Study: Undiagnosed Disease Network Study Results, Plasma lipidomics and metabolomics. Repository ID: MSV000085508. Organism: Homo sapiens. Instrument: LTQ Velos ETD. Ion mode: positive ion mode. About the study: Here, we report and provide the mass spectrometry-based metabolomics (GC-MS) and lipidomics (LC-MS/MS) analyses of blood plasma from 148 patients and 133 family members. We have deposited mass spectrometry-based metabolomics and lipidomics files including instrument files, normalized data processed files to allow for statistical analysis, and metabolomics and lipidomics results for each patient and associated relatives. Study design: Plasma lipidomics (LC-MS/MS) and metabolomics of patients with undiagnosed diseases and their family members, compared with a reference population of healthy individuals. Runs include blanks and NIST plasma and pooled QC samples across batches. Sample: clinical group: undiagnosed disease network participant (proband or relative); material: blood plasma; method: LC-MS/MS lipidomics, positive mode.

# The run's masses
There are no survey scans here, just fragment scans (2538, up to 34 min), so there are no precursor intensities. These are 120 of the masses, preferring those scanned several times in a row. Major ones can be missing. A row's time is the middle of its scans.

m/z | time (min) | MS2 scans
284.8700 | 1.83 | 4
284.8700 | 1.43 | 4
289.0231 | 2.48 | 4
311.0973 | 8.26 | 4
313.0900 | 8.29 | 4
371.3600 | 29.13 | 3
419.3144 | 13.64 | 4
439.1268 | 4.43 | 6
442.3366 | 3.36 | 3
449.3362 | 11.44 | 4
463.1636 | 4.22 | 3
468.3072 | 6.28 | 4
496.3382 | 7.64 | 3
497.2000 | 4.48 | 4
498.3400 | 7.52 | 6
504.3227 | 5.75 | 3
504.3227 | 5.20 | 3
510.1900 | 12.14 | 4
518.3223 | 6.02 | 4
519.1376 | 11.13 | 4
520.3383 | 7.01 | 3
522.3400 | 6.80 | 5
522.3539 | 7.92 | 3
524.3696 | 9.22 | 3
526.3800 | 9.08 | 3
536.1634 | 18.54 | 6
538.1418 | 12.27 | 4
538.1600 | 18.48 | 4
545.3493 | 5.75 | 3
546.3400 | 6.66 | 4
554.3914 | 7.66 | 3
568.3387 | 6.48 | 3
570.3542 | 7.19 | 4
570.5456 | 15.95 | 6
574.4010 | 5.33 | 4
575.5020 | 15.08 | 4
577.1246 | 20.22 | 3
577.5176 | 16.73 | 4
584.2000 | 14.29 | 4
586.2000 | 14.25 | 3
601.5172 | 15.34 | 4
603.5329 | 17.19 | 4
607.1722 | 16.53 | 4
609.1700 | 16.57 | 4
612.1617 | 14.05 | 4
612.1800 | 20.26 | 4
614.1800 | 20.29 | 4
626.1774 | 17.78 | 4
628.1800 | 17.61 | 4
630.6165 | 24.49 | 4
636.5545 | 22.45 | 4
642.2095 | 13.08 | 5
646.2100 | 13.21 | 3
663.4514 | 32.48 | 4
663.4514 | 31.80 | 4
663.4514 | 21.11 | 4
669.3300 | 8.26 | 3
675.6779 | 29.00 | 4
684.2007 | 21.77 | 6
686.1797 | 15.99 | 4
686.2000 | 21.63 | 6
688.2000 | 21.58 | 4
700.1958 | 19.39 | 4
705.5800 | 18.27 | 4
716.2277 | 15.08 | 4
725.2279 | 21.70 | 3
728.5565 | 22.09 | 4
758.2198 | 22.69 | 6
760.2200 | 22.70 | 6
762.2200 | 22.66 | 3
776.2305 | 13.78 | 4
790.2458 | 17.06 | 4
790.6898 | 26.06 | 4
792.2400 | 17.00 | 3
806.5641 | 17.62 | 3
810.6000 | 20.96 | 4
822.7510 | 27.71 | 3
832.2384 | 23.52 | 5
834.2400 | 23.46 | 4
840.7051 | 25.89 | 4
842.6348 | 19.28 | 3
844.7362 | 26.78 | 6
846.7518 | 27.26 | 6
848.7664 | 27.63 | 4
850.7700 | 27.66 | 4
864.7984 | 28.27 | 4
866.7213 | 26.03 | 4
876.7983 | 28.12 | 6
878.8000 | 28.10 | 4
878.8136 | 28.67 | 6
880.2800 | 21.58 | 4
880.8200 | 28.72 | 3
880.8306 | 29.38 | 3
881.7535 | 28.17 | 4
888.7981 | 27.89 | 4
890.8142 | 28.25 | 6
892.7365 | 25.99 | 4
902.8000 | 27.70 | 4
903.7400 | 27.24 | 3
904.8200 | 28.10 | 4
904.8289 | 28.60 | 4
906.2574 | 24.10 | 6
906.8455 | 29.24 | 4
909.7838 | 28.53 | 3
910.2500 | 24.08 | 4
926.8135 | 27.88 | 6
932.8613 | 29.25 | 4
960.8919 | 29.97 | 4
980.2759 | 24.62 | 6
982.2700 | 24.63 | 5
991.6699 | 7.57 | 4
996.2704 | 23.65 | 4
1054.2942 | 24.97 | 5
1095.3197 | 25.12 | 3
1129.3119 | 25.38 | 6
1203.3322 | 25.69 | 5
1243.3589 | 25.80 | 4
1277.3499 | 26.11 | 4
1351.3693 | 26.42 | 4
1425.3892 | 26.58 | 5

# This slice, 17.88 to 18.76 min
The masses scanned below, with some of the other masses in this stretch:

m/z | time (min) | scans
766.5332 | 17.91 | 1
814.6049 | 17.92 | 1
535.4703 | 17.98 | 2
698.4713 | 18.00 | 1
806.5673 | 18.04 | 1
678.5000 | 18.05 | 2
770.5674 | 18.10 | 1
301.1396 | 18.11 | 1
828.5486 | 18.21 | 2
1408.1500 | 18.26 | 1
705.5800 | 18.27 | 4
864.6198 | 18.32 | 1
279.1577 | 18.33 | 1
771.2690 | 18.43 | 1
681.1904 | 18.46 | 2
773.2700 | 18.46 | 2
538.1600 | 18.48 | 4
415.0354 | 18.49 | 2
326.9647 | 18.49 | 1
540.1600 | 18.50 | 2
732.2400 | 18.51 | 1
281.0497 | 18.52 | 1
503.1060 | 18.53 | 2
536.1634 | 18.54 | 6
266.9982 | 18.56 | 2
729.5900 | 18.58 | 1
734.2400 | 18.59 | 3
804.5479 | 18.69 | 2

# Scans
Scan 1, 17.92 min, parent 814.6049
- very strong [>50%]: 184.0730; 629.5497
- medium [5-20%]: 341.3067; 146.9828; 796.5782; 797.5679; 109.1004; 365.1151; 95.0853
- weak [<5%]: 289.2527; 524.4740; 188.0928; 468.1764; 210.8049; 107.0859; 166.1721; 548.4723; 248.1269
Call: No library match. No formula scored well. Small ions: 109.1004 C8H13+, 95.0853 C7H11+.

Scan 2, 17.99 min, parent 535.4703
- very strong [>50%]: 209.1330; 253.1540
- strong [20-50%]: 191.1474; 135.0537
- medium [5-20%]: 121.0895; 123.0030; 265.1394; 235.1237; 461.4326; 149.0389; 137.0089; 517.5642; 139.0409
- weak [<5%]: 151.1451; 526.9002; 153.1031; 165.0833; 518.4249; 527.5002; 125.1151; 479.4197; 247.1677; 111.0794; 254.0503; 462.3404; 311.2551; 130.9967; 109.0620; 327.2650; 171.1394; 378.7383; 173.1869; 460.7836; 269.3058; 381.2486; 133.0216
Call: Composition C34H63O4+; not identified further. This scan alone may not settle the call.

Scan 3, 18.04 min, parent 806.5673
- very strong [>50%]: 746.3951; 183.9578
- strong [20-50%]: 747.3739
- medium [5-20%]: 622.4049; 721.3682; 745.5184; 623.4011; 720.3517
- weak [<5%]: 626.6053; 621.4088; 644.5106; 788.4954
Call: Best ion formula, uncertain: C46H81NO8P+. This scan alone may not settle the call. Some main peaks are unassigned, so the spectrum may be mixed.

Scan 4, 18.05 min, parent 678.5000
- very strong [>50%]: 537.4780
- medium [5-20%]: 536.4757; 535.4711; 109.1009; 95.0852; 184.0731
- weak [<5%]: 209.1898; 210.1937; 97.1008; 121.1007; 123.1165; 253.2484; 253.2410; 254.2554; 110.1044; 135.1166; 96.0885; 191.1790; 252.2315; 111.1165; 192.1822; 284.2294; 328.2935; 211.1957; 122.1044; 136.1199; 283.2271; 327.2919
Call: Best ion formula, uncertain: C44H69ClNO2+. This scan alone may not settle the call.

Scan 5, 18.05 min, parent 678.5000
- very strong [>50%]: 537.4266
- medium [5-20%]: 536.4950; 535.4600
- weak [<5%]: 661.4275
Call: Reads as inorganic or metal-containing ion. This scan alone may not settle the call.

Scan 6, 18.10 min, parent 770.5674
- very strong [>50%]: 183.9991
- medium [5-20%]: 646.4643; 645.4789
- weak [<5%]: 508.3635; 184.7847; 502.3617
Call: Best ion formula, uncertain: C43H81NO8P+.

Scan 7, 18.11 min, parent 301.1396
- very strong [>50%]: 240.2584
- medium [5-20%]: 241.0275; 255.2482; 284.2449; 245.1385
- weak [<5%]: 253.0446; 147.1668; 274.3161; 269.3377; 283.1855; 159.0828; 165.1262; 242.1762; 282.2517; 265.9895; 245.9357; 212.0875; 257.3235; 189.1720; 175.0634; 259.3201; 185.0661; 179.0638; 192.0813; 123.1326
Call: Best ion formula, uncertain: C16H22NaO4+. This scan alone may not settle the call.

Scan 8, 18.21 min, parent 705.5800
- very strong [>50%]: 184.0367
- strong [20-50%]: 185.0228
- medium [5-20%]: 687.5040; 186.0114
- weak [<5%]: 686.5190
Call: Best ion formula, uncertain: C40H82O7P+. This scan alone may not settle the call.

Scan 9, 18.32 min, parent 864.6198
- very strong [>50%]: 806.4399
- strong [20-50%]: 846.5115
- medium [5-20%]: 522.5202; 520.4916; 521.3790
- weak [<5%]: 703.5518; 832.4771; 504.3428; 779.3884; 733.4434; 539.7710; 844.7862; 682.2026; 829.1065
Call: Best ion formula, uncertain: C46H88NO13+. The selected precursor is its M+2 isotope peak.

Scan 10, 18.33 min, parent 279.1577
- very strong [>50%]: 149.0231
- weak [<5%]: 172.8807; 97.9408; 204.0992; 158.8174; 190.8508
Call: C16H23O4+; most likely C16H22O4 as [M+H]+. No structure assigned. Likely class: Benzene and substituted derivatives.
Possible structures for C16H22O4 [M+H]+ (probability): Dibutyl phthalate, CCCCOC(=O)c1ccccc1C(=O)OCCCC, p=19% | Diisobutyl phthalate, CC(C)COC(=O)c1ccccc1C(=O)OCC(C)C, p=6% | Octyl hydrogen phthalate, CCCCCCCCOC(=O)c1ccccc1C(=O)O, p=5% | something else, p=70%
Fragment ions: m/z 149.0231 C8H5O3+

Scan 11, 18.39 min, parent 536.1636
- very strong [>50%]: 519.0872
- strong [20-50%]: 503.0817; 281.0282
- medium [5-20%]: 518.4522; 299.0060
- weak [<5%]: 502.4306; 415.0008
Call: Reads as siloxane background ion. This scan alone may not settle the call.

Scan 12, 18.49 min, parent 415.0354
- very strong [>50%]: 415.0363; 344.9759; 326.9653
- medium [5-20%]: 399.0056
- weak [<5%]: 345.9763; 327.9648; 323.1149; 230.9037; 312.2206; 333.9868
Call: Reads as inorganic or metal-containing ion.

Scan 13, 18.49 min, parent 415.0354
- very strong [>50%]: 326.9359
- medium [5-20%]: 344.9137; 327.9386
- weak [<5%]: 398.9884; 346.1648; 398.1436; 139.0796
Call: Reads as inorganic or metal-containing ion.

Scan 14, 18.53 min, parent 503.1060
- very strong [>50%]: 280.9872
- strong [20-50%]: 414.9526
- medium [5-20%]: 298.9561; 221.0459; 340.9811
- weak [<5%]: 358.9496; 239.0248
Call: Reads as inorganic or metal-containing ion.

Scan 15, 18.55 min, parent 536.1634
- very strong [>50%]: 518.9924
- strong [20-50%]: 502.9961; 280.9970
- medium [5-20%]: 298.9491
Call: Reads as siloxane background ion. This scan alone may not settle the call.

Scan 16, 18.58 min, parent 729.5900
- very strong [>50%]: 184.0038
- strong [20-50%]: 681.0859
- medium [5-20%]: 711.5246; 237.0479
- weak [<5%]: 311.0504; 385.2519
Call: Tentatively the lipid SM 36:2;O2 (C41H81N2O6P, [M+H]+). This scan alone may not settle the call.
Fragment ions: m/z 184.0038 C6H5N2O3P+•

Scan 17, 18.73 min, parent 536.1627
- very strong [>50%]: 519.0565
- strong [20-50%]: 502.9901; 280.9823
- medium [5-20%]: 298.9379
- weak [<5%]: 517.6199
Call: Reads as siloxane background ion. This scan alone may not settle the call.

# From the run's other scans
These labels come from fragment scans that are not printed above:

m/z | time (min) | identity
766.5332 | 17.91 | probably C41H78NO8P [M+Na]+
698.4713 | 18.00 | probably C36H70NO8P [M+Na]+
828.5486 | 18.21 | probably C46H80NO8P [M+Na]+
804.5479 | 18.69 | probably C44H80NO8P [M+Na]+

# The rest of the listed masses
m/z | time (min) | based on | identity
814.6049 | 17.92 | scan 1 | unknown
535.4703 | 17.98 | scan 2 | probably C34H63O4+
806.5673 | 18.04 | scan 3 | tentatively C46H81NO8P+ (the spectrum may be mixed)
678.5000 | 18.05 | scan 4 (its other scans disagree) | tentatively C44H69ClNO2+
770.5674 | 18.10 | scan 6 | tentatively C43H81NO8P+
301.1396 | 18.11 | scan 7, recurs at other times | tentatively C16H22NaO4+ (perhaps background, or a peak's tail)
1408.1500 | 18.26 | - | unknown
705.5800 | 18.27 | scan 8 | tentatively C40H82O7P+
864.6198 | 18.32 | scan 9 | perhaps an isotope peak of C46H88NO13+
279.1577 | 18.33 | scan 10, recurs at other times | probably C16H22O4 [M+H]+ (perhaps background, or a peak's tail)
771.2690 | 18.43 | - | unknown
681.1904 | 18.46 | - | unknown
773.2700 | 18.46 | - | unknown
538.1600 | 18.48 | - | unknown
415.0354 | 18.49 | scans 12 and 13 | probably an inorganic or metal-containing ion
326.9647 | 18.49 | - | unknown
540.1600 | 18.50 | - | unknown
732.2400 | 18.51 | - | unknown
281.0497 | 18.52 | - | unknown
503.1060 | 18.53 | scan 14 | probably an inorganic or metal-containing ion
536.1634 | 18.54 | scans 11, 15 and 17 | probably a siloxane background ion
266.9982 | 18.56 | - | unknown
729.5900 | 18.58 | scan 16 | tentatively SM 36:2;O2, C41H81N2O6P [M+H]+
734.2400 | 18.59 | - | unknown